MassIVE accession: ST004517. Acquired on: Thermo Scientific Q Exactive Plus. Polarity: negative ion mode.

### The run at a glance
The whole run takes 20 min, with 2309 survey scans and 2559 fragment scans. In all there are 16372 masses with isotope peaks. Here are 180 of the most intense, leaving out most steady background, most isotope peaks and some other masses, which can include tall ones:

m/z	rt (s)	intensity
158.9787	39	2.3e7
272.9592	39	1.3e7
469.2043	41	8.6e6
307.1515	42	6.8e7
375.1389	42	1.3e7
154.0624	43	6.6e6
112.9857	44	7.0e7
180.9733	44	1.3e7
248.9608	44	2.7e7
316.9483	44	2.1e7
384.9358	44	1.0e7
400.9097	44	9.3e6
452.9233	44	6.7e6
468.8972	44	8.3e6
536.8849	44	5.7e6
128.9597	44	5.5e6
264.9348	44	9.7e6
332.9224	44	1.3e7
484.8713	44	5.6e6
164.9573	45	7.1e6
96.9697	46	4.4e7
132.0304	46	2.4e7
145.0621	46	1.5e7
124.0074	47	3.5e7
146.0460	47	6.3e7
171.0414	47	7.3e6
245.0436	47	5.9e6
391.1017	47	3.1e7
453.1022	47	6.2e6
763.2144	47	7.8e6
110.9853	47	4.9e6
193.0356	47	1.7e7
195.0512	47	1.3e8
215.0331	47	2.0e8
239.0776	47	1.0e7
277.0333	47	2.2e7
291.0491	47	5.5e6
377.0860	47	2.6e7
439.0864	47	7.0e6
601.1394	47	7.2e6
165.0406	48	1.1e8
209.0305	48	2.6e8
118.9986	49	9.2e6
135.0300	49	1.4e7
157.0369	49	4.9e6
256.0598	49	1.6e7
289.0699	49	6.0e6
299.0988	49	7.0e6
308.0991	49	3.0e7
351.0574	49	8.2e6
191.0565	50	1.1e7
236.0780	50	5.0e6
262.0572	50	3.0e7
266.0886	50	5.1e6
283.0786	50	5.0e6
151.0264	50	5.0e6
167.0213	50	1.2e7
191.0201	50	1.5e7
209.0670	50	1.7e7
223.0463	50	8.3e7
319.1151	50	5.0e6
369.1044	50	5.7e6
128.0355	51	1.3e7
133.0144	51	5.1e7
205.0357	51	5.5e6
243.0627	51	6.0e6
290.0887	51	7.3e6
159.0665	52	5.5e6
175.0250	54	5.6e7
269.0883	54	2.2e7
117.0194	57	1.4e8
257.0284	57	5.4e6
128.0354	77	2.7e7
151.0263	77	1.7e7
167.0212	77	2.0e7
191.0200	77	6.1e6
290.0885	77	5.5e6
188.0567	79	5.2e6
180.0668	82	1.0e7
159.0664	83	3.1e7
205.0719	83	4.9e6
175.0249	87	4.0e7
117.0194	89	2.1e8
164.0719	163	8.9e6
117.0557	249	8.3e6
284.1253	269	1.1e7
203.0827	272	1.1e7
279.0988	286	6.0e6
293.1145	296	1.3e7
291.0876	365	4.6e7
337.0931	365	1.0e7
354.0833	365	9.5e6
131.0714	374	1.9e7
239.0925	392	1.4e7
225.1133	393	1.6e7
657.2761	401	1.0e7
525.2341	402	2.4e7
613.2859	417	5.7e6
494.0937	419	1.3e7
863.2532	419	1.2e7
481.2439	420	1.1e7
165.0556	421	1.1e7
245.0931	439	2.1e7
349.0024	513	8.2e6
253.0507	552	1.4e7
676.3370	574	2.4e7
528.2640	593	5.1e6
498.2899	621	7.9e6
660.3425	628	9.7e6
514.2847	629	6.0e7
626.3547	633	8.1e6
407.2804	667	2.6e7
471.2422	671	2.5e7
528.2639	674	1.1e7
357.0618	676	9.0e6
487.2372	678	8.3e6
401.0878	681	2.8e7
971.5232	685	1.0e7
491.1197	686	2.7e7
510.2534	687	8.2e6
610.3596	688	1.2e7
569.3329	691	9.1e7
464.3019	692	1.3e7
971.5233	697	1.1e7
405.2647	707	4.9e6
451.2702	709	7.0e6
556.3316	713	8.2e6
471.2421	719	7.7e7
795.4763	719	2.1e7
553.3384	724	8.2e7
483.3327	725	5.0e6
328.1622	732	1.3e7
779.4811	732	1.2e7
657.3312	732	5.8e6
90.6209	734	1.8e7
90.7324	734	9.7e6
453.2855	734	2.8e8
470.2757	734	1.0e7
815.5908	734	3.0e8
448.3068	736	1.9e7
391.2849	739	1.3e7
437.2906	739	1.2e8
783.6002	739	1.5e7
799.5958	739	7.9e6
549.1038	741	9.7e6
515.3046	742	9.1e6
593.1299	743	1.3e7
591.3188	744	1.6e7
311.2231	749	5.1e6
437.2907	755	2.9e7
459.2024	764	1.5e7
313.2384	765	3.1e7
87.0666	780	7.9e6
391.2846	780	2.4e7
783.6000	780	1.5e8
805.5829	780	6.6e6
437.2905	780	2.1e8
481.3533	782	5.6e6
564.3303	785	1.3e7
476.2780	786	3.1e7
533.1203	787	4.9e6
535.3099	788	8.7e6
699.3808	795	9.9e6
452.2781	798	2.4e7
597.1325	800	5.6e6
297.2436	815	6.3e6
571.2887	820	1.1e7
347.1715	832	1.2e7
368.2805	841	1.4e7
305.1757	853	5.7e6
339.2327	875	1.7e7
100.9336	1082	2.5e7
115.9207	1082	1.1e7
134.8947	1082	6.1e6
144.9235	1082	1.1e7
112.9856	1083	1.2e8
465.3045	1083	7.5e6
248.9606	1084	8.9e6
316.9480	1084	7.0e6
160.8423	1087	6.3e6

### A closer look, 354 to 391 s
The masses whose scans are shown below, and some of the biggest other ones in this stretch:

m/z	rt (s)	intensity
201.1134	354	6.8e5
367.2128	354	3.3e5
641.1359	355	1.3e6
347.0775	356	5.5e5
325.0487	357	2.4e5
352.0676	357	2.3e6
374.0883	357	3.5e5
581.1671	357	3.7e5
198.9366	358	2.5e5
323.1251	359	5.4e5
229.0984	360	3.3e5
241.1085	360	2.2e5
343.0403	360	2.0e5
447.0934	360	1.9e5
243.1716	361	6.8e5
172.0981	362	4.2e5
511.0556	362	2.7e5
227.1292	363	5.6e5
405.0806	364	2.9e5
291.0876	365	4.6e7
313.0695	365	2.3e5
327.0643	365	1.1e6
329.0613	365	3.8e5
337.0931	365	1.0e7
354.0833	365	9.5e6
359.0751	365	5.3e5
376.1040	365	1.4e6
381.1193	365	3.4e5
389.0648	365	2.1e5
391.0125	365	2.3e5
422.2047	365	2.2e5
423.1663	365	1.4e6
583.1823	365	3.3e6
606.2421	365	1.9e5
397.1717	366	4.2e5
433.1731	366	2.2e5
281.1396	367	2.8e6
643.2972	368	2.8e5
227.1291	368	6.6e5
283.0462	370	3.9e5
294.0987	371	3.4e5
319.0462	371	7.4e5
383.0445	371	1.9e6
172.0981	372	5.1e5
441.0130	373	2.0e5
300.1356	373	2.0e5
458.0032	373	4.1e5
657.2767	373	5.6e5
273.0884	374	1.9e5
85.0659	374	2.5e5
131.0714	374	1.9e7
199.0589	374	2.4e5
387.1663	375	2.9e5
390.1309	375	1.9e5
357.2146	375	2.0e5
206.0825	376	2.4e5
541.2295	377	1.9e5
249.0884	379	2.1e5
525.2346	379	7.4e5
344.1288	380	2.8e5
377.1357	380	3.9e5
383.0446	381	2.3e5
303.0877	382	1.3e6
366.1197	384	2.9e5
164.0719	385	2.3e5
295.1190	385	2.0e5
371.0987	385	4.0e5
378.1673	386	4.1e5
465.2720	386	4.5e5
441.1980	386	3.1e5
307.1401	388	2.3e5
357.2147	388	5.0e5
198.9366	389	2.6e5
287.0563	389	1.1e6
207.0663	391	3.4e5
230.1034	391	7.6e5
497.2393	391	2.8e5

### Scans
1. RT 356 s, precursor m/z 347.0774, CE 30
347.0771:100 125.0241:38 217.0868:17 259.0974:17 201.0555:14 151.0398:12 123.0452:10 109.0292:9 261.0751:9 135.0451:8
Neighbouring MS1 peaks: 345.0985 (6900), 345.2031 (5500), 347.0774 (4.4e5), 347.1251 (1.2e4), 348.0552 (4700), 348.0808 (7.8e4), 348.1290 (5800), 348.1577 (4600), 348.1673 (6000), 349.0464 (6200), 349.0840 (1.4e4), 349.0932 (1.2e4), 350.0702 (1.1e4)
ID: Likely formula C17H16O8 ([M-H]-, ion C17H15O8-).
Annotated peaks:
347.0771 = C17H15O8- precursor
259.0974 = C15H15O4- (loss of C2O4)
217.0868 = C13H13O3-
201.0555 = C12H9O3-
151.0398 = C8H7O3-
135.0451 = C8H7O2-
125.0241 = C6H5O3-
123.0452 = C7H7O2-
109.0292 = C6H5O2-
Possible structures for C17H16O8 [M-H]- (probability):
21% Dryopteric acid, O=C(O)CC1c2c(O)cc(O)cc2OC(c2ccc(O)c(O)c2)C1O
10% O=C(O)CC1(c2ccc(O)c(O)c2)Oc2cc(O)cc(O)c2CC1O
5% O=C(O)Cc1c(O)cc(O)c2c1OC(c1ccc(O)c(O)c1)C(O)C2
64% none of these

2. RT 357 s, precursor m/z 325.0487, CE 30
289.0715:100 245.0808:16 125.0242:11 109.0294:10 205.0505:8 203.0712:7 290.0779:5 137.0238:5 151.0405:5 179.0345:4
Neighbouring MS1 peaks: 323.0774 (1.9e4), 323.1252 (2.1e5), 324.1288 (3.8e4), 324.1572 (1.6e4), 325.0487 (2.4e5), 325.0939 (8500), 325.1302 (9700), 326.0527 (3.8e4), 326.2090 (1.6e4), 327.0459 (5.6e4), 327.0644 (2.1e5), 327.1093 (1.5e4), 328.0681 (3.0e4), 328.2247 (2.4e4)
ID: Likely formula C15H14O6 ([M+Cl]-, ion C15H14ClO6-). Likely class: Flavonoids.
Annotated peaks:
289.0715 = C15H13O6- (loss of HCl)
205.0505 = C11H9O4-
203.0712 = C12H11O3-
179.0345 = C9H7O4-
151.0405 = C8H7O3-
137.0238 = C7H5O3-
125.0242 = C6H5O3-
109.0294 = C6H5O2-
Possible structures for C15H14O6 [M+Cl]- (probability):
13% epicatechin, Oc1cc(O)c2c(c1)OC(c1ccc(O)c(O)c1)C(O)C2
5% Oc1cc(O)c(CC2OC2c2ccc(O)c(O)c2)c(O)c1
82% none of these

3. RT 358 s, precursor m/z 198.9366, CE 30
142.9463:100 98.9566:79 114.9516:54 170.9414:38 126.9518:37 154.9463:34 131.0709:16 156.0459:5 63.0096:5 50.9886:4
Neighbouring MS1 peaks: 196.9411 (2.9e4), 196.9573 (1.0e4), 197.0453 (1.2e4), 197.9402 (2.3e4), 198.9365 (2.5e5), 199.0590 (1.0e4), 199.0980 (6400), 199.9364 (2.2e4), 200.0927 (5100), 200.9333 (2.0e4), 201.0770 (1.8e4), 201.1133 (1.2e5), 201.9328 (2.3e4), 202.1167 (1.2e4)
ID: Likely inorganic or metal-containing ion.

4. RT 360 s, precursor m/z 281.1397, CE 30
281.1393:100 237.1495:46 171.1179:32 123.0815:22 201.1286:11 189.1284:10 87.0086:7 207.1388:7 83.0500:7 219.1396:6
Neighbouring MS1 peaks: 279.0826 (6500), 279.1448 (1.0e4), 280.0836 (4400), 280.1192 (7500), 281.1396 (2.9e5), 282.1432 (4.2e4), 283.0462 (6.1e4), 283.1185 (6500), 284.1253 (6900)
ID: Likely formula C15H22O5 ([M-H]-, ion C15H21O5-). Likely class: Prenol lipids.
Annotated peaks:
281.1393 = C15H21O5- precursor
237.1495 = C14H21O3- (loss of CO2)
219.1396 = C14H19O2- (loss of CH2O3)
207.1388 = C13H19O2- (loss of C2H2O3)
201.1286 = C14H17O- (loss of CH4O4)
189.1284 = C13H17O- (loss of C2H4O4)
171.1179 = C13H15-
123.0815 = C8H11O-
87.0086 = C3H3O3-
83.0500 = C5H7O-
Possible structures for C15H22O5 [M-H]- (probability):
43% CC(C=CC1(O)C2(C)COC1(C)CC(O)C2)=CC(=O)O
9% CC(C=CC1CC2(CO2)CC(CC(=O)O)O1)=CCCO
48% none of these

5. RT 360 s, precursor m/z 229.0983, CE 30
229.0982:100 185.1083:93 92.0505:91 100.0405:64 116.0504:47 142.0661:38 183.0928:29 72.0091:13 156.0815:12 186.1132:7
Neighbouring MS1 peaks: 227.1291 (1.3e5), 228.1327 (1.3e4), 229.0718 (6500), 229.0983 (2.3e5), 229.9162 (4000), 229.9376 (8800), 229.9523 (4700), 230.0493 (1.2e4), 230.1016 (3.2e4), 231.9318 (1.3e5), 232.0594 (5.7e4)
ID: Neutral formula C13H14N2O2 ([M-H]-); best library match Tetrahydroharman-3-carboxylic acid, SMILES CC1NC(C(=O)O)Cc2c1[nH]c1ccccc21. Compound class: Alkaloids and derivatives / Harmala alkaloids.
Annotated peaks:
229.0982 = C13H13N2O2- precursor
185.1083 = C12H13N2- (loss of CO2)
183.0928 = C12H11N2- (loss of CH2O2)
156.0815 = C11H10N- (loss of C2H3NO2)
142.0661 = C10H8N- (loss of C3H5NO2)
116.0504 = C8H6N-
100.0405 = C4H6NO2-
92.0505 = C6H6N-
72.0091 = C2H2NO2-

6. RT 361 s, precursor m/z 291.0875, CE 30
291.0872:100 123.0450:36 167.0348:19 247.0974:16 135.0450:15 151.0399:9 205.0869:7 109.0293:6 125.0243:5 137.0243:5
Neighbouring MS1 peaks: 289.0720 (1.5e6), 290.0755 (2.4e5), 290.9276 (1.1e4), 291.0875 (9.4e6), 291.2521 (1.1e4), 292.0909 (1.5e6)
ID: Composition C15H15O6-; not identified further.
Annotated peaks:
291.0872 = C15H15O6- precursor
247.0974 = C14H15O4- (loss of CO2)
205.0869 = C12H13O3- (loss of C3H2O3)
167.0348 = C8H7O4-
151.0399 = C8H7O3-
137.0243 = C7H5O3-
135.0450 = C8H7O2-
125.0243 = C6H5O3-
123.0450 = C7H7O2-
109.0293 = C6H5O2-

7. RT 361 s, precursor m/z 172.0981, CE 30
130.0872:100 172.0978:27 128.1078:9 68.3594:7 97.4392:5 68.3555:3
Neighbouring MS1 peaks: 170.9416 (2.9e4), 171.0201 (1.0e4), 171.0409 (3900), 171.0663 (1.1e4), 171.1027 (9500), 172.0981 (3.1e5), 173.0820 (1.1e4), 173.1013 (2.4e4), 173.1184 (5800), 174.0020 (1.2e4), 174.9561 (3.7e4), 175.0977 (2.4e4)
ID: [M-H]- of C8H15NO3; a weak lead is N-acetyl-l-leucine, CC(=O)NC(CC(C)C)C(=O)O or something close to it. Likely class: Carboxylic acids and derivatives.
Annotated peaks:
172.0978 = C8H14NO3- precursor
130.0872 = C6H12NO2- (loss of C2H2O)
128.1078 = C7H14NO- (loss of CO2)

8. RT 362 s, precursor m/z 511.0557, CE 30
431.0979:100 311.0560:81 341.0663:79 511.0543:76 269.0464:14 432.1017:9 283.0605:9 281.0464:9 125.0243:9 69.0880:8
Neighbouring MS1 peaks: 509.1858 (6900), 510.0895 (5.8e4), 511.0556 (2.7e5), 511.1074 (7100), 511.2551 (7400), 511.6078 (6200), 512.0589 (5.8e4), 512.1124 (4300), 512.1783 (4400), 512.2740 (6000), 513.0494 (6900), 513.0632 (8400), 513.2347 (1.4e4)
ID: Likely formula C21H20O13S ([M-H]-, ion C21H19O13S-).
Annotated peaks:
511.0543 = C21H19O13S- precursor
431.0979 = C21H19O10- (loss of SO3)
341.0663 = C18H13O7-
311.0560 = C17H11O6-
283.0605 = C16H11O5-
281.0464 = C16H9O5-
125.0243 = C6H5O3-

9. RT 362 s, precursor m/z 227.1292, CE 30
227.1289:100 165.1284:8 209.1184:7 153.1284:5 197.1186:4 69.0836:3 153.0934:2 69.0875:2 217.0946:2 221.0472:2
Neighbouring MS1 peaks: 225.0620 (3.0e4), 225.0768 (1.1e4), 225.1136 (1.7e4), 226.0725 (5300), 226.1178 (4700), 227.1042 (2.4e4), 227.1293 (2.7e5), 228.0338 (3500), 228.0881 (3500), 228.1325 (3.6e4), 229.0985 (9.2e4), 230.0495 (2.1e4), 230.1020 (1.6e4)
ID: Composition C12H19O4-; not identified further.
Annotated peaks:
227.1289 = C12H19O4- precursor
209.1184 = C12H17O3- (loss of H2O)
197.1186 = C11H17O3- (loss of CH2O)
165.1284 = C11H17O- (loss of CH2O3)
153.1284 = C10H17O- (loss of C2H2O3)

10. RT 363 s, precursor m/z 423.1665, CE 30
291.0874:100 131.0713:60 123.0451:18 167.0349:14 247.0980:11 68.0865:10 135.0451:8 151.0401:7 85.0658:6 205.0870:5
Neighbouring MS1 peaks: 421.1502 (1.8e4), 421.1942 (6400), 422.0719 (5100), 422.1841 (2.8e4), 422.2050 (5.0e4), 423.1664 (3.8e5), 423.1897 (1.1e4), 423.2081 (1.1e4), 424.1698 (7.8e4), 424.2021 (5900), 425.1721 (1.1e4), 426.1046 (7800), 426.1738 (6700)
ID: Tentative composition C21H27O9-.
Annotated peaks:
291.0874 = C15H15O6-
247.0980 = C14H15O4-
205.0870 = C12H13O3-
167.0349 = C8H7O4-
151.0401 = C8H7O3-
135.0451 = C8H7O2-
131.0713 = C6H11O3-
123.0451 = C7H7O2-
85.0658 = C5H9O-

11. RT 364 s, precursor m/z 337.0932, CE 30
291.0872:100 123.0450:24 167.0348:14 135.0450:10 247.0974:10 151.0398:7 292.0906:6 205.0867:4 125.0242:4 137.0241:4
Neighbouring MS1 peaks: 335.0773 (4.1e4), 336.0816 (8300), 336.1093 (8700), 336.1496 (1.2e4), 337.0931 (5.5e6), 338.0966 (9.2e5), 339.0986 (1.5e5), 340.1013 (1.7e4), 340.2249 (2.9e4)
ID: Comes out with scan 6, and the two masses fit one molecule, C15H16O6, as [M-H]- there and [M+HCOO]- here. That would make the ion C16H17O8-.
Annotated peaks:
291.0872 = C15H15O6- (loss of CH2O2)
247.0974 = C14H15O4- (loss of C2H2O4)
205.0867 = C12H13O3-
167.0348 = C8H7O4-
151.0398 = C8H7O3-
137.0241 = C7H5O3-
135.0450 = C8H7O2-
125.0242 = C6H5O3-
123.0450 = C7H7O2-

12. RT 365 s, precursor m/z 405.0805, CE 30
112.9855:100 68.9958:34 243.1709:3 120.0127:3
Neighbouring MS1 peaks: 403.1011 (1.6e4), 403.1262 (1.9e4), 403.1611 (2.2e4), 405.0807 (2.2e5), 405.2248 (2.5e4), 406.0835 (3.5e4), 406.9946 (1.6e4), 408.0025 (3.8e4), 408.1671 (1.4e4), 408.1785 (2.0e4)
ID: Appears at about the same time as scan 11, and the two masses fit one molecule, C15H16O6, as [M+HCOO]- there and [M+HCOO+HCOONa]- here. The ion is then C17H18NaO10-.
Annotated peaks:
112.9855 = C2H2NaO4-
68.9958 = CH2NaO2-

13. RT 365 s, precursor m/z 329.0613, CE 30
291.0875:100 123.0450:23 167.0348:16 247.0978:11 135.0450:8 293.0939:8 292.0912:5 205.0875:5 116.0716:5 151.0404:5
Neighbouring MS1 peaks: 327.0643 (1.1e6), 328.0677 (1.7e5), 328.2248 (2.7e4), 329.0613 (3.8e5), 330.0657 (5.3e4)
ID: Formula: undetermined. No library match.

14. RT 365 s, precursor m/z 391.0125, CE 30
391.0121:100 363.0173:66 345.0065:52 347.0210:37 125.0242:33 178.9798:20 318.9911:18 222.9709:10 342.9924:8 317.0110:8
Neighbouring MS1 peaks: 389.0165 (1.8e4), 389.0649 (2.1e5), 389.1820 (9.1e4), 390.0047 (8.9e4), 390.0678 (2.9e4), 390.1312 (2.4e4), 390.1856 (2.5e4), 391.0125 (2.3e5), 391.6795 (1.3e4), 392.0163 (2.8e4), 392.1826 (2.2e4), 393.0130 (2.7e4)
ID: Precursor loses CO to 363.0173, CO2 to 347.0210, CH2O2 to 345.0065, C2H2O3 to 317.0110. Tentative formulas, best first: C11H12N4O8PS-, score 0.21. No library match.

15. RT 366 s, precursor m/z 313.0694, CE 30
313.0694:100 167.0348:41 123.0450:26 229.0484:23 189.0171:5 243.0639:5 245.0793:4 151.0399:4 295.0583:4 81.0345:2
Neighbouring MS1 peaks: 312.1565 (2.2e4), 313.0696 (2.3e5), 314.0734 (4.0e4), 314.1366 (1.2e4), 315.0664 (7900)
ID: Elutes with scan 11, and together they fit one molecule, C15H16O6, as [M+HCOO]- there and [M+Na-2H]- here. [M+Na-2H]- of C15H16O6; a weak lead is Oc1cc(O)c(CC(O)Cc2ccc(O)c(O)c2)c(O)c1 or something close to it. Another ion of the same compound would help confirm this.
Annotated peaks:
313.0694 = C15H14NaO6- precursor
295.0583 = C15H12NaO5- (loss of H2O)
243.0639 = C12H12NaO4- (loss of C3H2O2)
229.0484 = C11H10NaO4- (loss of C4H4O2)
189.0171 = C8H6NaO4-
167.0348 = C8H7O4-
151.0399 = C8H7O3-
123.0450 = C7H7O2-
81.0345 = C5H5O-

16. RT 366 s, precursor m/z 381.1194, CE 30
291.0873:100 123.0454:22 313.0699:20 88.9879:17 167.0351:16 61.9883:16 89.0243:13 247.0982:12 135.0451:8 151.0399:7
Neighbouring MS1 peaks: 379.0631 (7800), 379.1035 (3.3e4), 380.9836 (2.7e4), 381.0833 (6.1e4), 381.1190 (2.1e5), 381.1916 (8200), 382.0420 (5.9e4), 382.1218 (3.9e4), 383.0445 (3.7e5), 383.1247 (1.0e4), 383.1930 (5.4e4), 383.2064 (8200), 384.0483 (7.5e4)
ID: Tentative composition C18H21O9-.
Annotated peaks:
291.0873 = C15H15O6- (loss of C3H6O3)
247.0982 = C14H15O4-
167.0351 = C8H7O4-
151.0399 = C8H7O3-
135.0451 = C8H7O2-
123.0454 = C7H7O2-
89.0243 = C3H5O3-
88.9879 = C2HO4-

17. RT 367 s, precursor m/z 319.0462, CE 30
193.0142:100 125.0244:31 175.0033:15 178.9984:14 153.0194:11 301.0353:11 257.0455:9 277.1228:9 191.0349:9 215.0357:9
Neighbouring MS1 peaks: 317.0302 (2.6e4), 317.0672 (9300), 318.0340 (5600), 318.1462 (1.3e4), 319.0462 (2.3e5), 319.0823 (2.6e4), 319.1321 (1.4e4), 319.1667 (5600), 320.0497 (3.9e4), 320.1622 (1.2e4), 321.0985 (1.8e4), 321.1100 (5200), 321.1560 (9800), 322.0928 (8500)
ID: Composition C15H11O8-; not identified further.
Annotated peaks:
301.0353 = C15H9O7- (loss of H2O)
257.0455 = C14H9O5- (loss of CH2O3)
215.0357 = C12H7O4-
193.0142 = C9H5O5-
191.0349 = C10H7O4-
153.0194 = C7H5O4-
125.0244 = C6H5O3-

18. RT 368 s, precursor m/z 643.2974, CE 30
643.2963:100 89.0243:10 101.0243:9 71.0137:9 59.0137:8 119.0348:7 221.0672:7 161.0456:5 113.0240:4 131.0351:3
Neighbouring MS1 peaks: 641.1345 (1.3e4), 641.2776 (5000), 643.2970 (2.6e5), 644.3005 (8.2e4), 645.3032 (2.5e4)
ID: Likely formula C31H48O14 ([M-H]-, ion C31H47O14-).
Annotated peaks:
643.2963 = C31H47O14- precursor
221.0672 = C8H13O7-
161.0456 = C6H9O5-
131.0351 = C5H7O4-
119.0348 = C4H7O4-
113.0240 = C5H5O3-
101.0243 = C4H5O3-
89.0243 = C3H5O3-
71.0137 = C3H3O2-
59.0137 = C2H3O2-

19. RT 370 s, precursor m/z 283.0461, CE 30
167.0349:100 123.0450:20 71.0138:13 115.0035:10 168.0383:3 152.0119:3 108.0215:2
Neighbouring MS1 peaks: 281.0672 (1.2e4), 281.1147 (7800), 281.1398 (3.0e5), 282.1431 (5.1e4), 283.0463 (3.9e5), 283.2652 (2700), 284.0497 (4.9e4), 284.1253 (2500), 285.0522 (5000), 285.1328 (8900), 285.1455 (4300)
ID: Likely formula C12H12O8 ([M-H]-, ion C12H11O8-). Likely class: Benzene and substituted derivatives.
Annotated peaks:
167.0349 = C8H7O4-
123.0450 = C7H7O2-
115.0035 = C4H3O4-
71.0138 = C3H3O2-
Possible structures for C12H12O8 [M-H]- (probability):
21% COc1cc(C(=O)OC(CC(=O)O)C(=O)O)ccc1O (in silico)
79% none of these

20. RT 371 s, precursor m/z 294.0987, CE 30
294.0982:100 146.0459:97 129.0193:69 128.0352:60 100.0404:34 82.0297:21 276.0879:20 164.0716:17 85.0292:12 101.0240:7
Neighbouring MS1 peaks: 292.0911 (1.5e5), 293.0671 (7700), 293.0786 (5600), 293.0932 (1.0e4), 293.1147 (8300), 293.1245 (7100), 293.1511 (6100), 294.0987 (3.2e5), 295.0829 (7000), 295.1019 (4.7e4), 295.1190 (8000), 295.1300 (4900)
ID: Likely formula C14H17NO6 ([M-H]-, ion C14H16NO6-).
Annotated peaks:
294.0982 = C14H16NO6- precursor
276.0879 = C14H14NO5- (loss of H2O)
164.0716 = C9H10NO2-
146.0459 = C5H8NO4-
129.0193 = C5H5O4-
128.0352 = C5H6NO3-
101.0240 = C4H5O3-
100.0404 = C4H6NO2-
85.0292 = C4H5O2-
82.0297 = C4H4NO-

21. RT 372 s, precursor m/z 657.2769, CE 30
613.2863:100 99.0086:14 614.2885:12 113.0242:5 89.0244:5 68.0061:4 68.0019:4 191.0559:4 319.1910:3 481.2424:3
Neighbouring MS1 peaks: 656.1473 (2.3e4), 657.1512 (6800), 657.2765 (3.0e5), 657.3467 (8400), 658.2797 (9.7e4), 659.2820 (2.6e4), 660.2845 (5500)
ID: Likely formula C31H46O15 ([M-H]-, ion C31H45O15-). Likely class: Prenol lipids.
Annotated peaks:
613.2863 = C30H45O13- (loss of CO2)
113.0242 = C5H5O3-
99.0086 = C4H3O3-
89.0244 = C3H5O3-

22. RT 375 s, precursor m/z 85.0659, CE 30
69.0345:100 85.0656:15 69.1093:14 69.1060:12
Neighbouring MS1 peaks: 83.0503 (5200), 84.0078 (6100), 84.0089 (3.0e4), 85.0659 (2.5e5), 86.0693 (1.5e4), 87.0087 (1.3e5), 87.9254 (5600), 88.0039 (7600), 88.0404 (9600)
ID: Likely formula C5H10O ([M-H]-, ion C5H9O-). A better scan would help confirm this.
Annotated peaks:
85.0656 = C5H9O- precursor
69.0345 = C4H5O- (loss of CH4)
Possible structures for C5H10O [M-H]- (probability):
10% PRENOL, CC(C)=CCO
3% 1-Penten-3-ol, C=CC(O)CC
87% none of these

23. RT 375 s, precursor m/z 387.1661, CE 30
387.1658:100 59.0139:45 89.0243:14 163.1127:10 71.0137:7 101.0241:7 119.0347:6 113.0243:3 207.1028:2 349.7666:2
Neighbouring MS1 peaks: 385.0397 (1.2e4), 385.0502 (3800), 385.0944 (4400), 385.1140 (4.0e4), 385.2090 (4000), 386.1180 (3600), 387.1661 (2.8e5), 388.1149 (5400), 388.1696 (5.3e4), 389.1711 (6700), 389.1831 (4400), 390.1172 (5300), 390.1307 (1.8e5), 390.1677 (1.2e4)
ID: Likely formula C18H28O9 ([M-H]-, ion C18H27O9-). Likely class: Fatty Acyls.
Annotated peaks:
387.1658 = C18H27O9- precursor
207.1028 = C12H15O3-
163.1127 = C11H15O-
119.0347 = C4H7O4-
113.0243 = C5H5O3-
101.0241 = C4H5O3-
89.0243 = C3H5O3-
71.0137 = C3H3O2-
59.0139 = C2H3O2-

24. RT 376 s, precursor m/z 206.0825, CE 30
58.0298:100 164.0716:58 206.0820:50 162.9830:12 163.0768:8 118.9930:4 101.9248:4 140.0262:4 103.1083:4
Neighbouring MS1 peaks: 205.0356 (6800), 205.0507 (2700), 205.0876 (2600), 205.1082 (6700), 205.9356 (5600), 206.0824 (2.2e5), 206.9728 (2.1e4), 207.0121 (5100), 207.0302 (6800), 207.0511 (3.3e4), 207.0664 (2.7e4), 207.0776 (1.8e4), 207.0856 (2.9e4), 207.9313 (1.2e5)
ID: Likely formula C11H13NO3 ([M-H]-, ion C11H12NO3-).
Annotated peaks:
206.0820 = C11H12NO3- precursor
164.0716 = C9H10NO2- (loss of C2H2O)
163.0768 = C10H11O2- (loss of HNCO)
58.0298 = C2H4NO-
Possible structures for C11H13NO3 [M-H]- (probability):
19% 3-acetamido-3-phenylpropanoic acid, CC(=O)NC(CC(=O)O)c1ccccc1
7% N-acetylphenylalanine, CC(=O)NC(Cc1ccccc1)C(=O)O
74% none of these

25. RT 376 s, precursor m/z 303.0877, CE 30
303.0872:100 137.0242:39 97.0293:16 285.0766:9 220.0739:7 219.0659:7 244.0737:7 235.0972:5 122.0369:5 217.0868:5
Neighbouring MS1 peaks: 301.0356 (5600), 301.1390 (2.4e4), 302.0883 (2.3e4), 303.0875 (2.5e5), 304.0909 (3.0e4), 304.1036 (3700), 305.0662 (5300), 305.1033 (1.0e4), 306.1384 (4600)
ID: [M-H]- of C16H16O6; a weak lead is Symplocosidin, COc1cc(C2Oc3cc(O)cc(O)c3CC2O)ccc1O or something close to it.
Annotated peaks:
303.0872 = C16H15O6- precursor
285.0766 = C16H13O5- (loss of H2O)
244.0737 = C14H12O4-•
220.0739 = C12H12O4-•
219.0659 = C12H11O4- (loss of C4H4O2)
217.0868 = C13H13O3- (loss of C3H2O3)
137.0242 = C7H5O3-
122.0369 = C7H6O2-•
97.0293 = C5H5O2-
Possible structures for C16H16O6 [M-H]- (probability):
17% Symplocosidin, COc1cc(C2Oc3cc(O)cc(O)c3CC2O)ccc1O
17% 4'-O-Methylcatechin, COc1ccc(C2Oc3cc(O)cc(O)c3CC2O)cc1O
66% none of these

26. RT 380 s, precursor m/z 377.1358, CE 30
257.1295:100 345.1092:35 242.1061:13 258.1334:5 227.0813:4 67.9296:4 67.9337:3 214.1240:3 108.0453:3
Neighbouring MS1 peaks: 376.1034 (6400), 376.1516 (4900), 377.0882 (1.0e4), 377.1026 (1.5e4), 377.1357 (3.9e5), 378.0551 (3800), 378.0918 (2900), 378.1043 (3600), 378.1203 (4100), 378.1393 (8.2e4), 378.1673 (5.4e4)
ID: Tentative composition C18H21N2O7-.
Annotated peaks:
345.1092 = C17H17N2O6- (loss of CH4O)
257.1295 = C15H17N2O2-
242.1061 = C14H14N2O2-•

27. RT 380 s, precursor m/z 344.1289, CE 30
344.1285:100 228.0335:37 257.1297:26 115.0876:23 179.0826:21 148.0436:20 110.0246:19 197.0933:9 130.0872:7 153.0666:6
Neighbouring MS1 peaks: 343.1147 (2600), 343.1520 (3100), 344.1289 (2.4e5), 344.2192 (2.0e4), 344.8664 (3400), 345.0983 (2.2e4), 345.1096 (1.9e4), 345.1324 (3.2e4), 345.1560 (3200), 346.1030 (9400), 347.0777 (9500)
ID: Formula: undetermined. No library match.

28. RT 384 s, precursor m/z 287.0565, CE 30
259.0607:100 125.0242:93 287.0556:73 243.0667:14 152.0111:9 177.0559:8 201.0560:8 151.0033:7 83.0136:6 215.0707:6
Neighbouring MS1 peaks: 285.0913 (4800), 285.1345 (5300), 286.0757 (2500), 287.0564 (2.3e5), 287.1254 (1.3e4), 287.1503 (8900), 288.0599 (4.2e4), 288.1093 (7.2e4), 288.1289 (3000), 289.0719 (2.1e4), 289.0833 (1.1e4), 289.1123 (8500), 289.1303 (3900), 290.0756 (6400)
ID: Dihydrokaempferol, C15H12O6, [M-H]-, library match (level 2). SMILES O=C1c2c(O)cc(O)cc2OC(c2ccc(O)cc2)C1O Alternative with the same formula: Maesopsin (O=C1c2c(O)cc(O)cc2OC1(O)Cc1ccc(O)cc1). Compound class: Flavonoids.
Annotated peaks:
287.0556 = C15H11O6- precursor
259.0607 = C14H11O5- (loss of CO)
243.0667 = C14H11O4- (loss of CO2)
215.0707 = C13H11O3- (loss of C2O3)
201.0560 = C12H9O3- (loss of C3H2O3)
125.0242 = C6H5O3-
83.0136 = C4H3O2-

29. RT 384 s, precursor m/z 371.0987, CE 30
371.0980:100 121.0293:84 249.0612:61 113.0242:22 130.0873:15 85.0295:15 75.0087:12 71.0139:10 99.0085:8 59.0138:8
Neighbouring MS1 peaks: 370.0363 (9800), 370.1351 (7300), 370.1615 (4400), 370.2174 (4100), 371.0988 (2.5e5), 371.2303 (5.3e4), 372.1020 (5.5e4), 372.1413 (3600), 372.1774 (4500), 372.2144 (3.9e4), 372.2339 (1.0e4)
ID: [M-H]- of 6-(3-benzoyloxy-2-hydroxypropoxy)-3,4,5-trihydroxyoxane-2-carboxylic acid (C16H20O10); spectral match. O=C(OCC(O)COC1OC(C(=O)O)C(O)C(O)C1O)c1ccccc1 Regioisomers cannot be ruled out by MS2. Compound class: Organic oxygen compounds > Organooxygen compounds.
Annotated peaks:
371.0980 = C16H19O10- precursor
249.0612 = C9H13O8-
121.0293 = C7H5O2-
113.0242 = C5H5O3-
99.0085 = C4H3O3-
85.0295 = C4H5O2-
75.0087 = C2H3O3-
71.0139 = C3H3O2-
59.0138 = C2H3O2-

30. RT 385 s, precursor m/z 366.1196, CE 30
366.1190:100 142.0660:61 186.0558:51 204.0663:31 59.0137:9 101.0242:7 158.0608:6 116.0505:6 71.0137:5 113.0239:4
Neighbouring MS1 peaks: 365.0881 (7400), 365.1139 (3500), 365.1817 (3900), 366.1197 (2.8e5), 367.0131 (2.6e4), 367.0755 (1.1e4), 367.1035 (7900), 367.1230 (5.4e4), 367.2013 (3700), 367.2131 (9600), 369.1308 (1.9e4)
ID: Likely formula C17H21NO8 ([M-H]-, ion C17H20NO8-). Likely class: Indoles and derivatives.
Annotated peaks:
366.1190 = C17H20NO8- precursor
204.0663 = C11H10NO3-
186.0558 = C11H8NO2-
158.0608 = C10H8NO-
142.0660 = C10H8N-
116.0505 = C8H6N-
113.0239 = C5H5O3-
101.0242 = C4H5O3-
71.0137 = C3H3O2-
59.0137 = C2H3O2-
Possible structures for C17H21NO8 [M-H]- (probability):
22% O=C(O)C(Cc1c[nH]c2ccccc12)OC1OC(CO)C(O)C(O)C1O (in silico)
5% O=C(OC1OC(CO)C(O)C(O)C1O)C(O)Cc1cc2ccccc2[nH]1
73% none of these

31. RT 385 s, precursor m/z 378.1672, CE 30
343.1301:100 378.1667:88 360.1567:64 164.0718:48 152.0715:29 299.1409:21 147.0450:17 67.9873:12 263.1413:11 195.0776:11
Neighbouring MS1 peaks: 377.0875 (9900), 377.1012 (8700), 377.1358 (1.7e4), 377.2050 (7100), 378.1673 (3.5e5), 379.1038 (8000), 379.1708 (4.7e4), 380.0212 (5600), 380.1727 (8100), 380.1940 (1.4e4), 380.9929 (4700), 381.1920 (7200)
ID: [M-H]- of C18H25N3O6; a weak lead is Asp-Val-Phe, CC(C)C(NC(=O)C(N)CC(=O)O)C(=O)NC(Cc1ccccc1)C(=O)O or something close to it. Likely class: Polypeptides.
Annotated peaks:
378.1667 = C18H24N3O6- precursor
360.1567 = C18H22N3O5- (loss of H2O)
343.1301 = C18H19N2O5- (loss of H2O + NH3)
299.1409 = C17H19N2O3- (loss of CH5NO3)
195.0776 = C9H11N2O3-
164.0718 = C9H10NO2-
152.0715 = C8H10NO2-
147.0450 = C9H7O2-

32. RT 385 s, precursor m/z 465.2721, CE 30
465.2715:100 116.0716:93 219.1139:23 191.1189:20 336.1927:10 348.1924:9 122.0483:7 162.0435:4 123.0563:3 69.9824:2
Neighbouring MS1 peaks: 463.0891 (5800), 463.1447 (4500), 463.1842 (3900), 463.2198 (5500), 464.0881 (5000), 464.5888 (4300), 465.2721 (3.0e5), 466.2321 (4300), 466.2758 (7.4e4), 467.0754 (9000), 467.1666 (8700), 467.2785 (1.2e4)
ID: Tentative composition C23H37N4O6-.
Annotated peaks:
465.2715 = C23H37N4O6- precursor
348.1924 = C18H26N3O4-
336.1927 = C17H26N3O4-
219.1139 = C12H15N2O2-
191.1189 = C11H15N2O-
116.0716 = C5H10NO2-

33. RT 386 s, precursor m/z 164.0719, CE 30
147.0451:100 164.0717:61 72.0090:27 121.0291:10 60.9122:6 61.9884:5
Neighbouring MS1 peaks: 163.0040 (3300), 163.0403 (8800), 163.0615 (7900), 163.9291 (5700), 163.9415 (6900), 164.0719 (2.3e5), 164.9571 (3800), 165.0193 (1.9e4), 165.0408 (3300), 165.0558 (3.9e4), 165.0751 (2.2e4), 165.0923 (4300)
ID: Composition C9H10NO2-; not identified further. May be an in-source fragment.
Annotated peaks:
164.0717 = C9H10NO2- precursor
147.0451 = C9H7O2- (loss of NH3)
121.0291 = C7H5O2- (loss of C2H5N)
72.0090 = C2H2NO2- (loss of C7H8)

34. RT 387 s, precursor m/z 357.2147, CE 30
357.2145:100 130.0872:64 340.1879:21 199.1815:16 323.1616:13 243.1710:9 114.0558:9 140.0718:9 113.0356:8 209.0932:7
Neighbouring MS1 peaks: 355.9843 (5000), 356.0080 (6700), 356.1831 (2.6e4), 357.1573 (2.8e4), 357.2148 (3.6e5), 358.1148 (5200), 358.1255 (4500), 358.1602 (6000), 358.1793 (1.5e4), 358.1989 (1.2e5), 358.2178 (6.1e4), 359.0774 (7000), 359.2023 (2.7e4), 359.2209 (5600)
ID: Likely formula C16H30N4O5 ([M-H]-, ion C16H29N4O5-). Likely class: Polypeptides.
Annotated peaks:
357.2145 = C16H29N4O5- precursor
340.1879 = C16H26N3O5- (loss of NH3)
243.1710 = C12H23N2O3-
209.0932 = C10H13N2O3-
199.1815 = C11H23N2O-
140.0718 = C7H10NO2-
130.0872 = C6H12NO2-
114.0558 = C5H8NO2-
113.0356 = C4H5N2O2-
Possible structures for C16H30N4O5 [M-H]- (probability):
6% Asn-Ile-Ile, CCC(C)C(NC(=O)C(NC(=O)C(N)CC(N)=O)C(C)CC)C(=O)O
6% Asn-Leu-Leu, CC(C)CC(NC(=O)C(CC(C)C)NC(=O)C(N)CC(N)=O)C(=O)O
5% Asn-Ile-Leu, CCC(C)C(NC(=O)C(N)CC(N)=O)C(=O)NC(CC(C)C)C(=O)O
83% none of these

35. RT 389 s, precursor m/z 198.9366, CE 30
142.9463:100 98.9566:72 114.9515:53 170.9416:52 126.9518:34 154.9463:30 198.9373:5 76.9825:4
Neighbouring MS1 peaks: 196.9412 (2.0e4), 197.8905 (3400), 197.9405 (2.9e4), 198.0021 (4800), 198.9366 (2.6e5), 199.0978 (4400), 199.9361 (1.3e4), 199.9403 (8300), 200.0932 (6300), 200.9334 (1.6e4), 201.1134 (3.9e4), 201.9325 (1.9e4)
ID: Likely inorganic or metal-containing ion.

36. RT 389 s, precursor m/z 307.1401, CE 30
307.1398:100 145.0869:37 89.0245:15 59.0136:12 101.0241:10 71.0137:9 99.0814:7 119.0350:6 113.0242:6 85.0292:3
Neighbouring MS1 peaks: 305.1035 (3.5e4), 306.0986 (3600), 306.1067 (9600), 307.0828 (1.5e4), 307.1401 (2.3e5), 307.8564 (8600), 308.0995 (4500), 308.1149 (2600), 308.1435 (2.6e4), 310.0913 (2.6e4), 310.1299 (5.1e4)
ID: Composition C13H23O8-; not identified further. Likely class: Fatty Acyls.
Annotated peaks:
307.1398 = C13H23O8- precursor
145.0869 = C7H13O3-
119.0350 = C4H7O4-
113.0242 = C5H5O3-
101.0241 = C4H5O3-
99.0814 = C6H11O-
89.0245 = C3H5O3-
85.0292 = C4H5O2-
71.0137 = C3H3O2-
59.0136 = C2H3O2-

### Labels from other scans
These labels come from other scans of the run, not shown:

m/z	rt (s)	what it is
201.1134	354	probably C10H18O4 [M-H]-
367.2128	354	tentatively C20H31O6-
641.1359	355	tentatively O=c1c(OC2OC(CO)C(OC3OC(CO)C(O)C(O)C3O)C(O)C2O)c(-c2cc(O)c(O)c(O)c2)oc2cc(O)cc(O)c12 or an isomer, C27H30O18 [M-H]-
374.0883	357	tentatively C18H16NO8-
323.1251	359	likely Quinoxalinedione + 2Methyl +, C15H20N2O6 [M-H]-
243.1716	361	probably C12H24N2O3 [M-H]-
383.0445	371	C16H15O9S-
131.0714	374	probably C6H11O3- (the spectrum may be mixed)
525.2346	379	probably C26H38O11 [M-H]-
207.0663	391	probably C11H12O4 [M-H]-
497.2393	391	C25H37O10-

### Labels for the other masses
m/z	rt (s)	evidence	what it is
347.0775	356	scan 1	probably C17H16O8 [M-H]-
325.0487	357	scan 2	probably C15H14O6 [M+Cl]-
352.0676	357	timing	probably [M+NO3]- of the molecule that gives 325.0487 (C15H14O6)
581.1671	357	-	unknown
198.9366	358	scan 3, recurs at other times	probably an inorganic or metal-containing ion (perhaps background, or a peak's tail)
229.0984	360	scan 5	putatively Tetrahydroharman-3-carboxylic acid, C13H14N2O2 [M-H]-
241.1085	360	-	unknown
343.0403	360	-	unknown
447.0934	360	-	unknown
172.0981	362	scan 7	tentatively N-acetyl-l-leucine or an isomer, C8H15NO3 [M-H]-
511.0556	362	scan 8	probably C21H20O13S [M-H]-
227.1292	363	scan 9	C12H19O4-
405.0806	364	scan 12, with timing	probably C17H18NaO10-, though it may just be [M+CF3COO]- of the molecule that gives 313.0695 (tentatively Oc1cc(O)c(CC(O)Cc2ccc(O)c(O)c2)c(O)c1 or an isomer)
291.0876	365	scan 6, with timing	probably [M-H]- of the molecule that gives 313.0695 (tentatively Oc1cc(O)c(CC(O)Cc2ccc(O)c(O)c2)c(O)c1 or an isomer)
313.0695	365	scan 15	tentatively Oc1cc(O)c(CC(O)Cc2ccc(O)c(O)c2)c(O)c1 or an isomer, C15H16O6 [M+Na-2H]-
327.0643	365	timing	probably [M+Cl]- of the molecule that gives 313.0695 (tentatively Oc1cc(O)c(CC(O)Cc2ccc(O)c(O)c2)c(O)c1 or an isomer)
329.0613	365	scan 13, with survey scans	probably an isotope peak of 327.0643
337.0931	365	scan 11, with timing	probably [M+HCOO]- of the molecule that gives 313.0695 (tentatively Oc1cc(O)c(CC(O)Cc2ccc(O)c(O)c2)c(O)c1 or an isomer)
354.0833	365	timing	probably [M+NO3]- of the molecule that gives 313.0695 (tentatively Oc1cc(O)c(CC(O)Cc2ccc(O)c(O)c2)c(O)c1 or an isomer)
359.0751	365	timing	probably [M-H+HCOONa]- of the molecule that gives 313.0695 (tentatively Oc1cc(O)c(CC(O)Cc2ccc(O)c(O)c2)c(O)c1 or an isomer)
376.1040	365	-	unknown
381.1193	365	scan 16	tentatively C18H21O9-
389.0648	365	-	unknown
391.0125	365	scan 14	unknown
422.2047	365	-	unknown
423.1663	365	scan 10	tentatively C21H27O9-
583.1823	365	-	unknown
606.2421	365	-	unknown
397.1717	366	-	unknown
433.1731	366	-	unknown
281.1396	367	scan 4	probably C15H22O5 [M-H]-
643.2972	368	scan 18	probably C31H48O14 [M-H]-
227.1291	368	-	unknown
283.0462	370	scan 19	probably C12H12O8 [M-H]-
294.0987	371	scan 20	probably C14H17NO6 [M-H]-
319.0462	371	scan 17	C15H11O8-
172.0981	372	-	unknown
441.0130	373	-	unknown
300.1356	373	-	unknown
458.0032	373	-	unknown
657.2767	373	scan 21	probably C31H46O15 [M-H]-
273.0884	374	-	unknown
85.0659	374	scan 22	probably C5H10O [M-H]-
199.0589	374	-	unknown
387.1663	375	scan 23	probably C18H28O9 [M-H]-
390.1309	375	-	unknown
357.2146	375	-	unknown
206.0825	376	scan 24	probably C11H13NO3 [M-H]-
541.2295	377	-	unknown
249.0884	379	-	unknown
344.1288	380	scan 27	unknown
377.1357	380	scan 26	tentatively C18H21N2O7-
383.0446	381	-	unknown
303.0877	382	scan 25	tentatively Symplocosidin or an isomer, C16H16O6 [M-H]-
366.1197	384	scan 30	probably C17H21NO8 [M-H]-
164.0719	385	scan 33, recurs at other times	C9H10NO2- (perhaps background, or a peak's tail)
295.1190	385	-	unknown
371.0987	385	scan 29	putatively 6-(3-benzoyloxy-2-hydroxypropoxy)-3,4,5-trihydroxyoxane-2-carboxylic acid or an isomer, C16H20O10 [M-H]-
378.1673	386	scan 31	tentatively Asp-Val-Phe or an isomer, C18H25N3O6 [M-H]-
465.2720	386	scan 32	tentatively C23H37N4O6-
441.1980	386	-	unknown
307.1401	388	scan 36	C13H23O8-
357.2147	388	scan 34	probably C16H30N4O5 [M-H]-
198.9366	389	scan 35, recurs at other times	probably an inorganic or metal-containing ion (perhaps background, or a peak's tail)
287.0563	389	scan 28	putatively Dihydrokaempferol or an isomer, C15H12O6 [M-H]-
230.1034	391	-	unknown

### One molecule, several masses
- At 357 s, 2 masses probably come from one molecule, C15H14O6: 325.0487 [M+Cl]- and 352.0676 [M+NO3]-.
- At 365 s, 6 masses probably come from one molecule, tentatively Oc1cc(O)c(CC(O)Cc2ccc(O)c(O)c2)c(O)c1 or an isomer (C15H16O6): 313.0695 [M+Na-2H]-, 291.0876 [M-H]-, 337.0931 [M+HCOO]-, 327.0643 [M+Cl]-, 354.0833 [M+NO3]- and 359.0751 [M-H+HCOONa]-.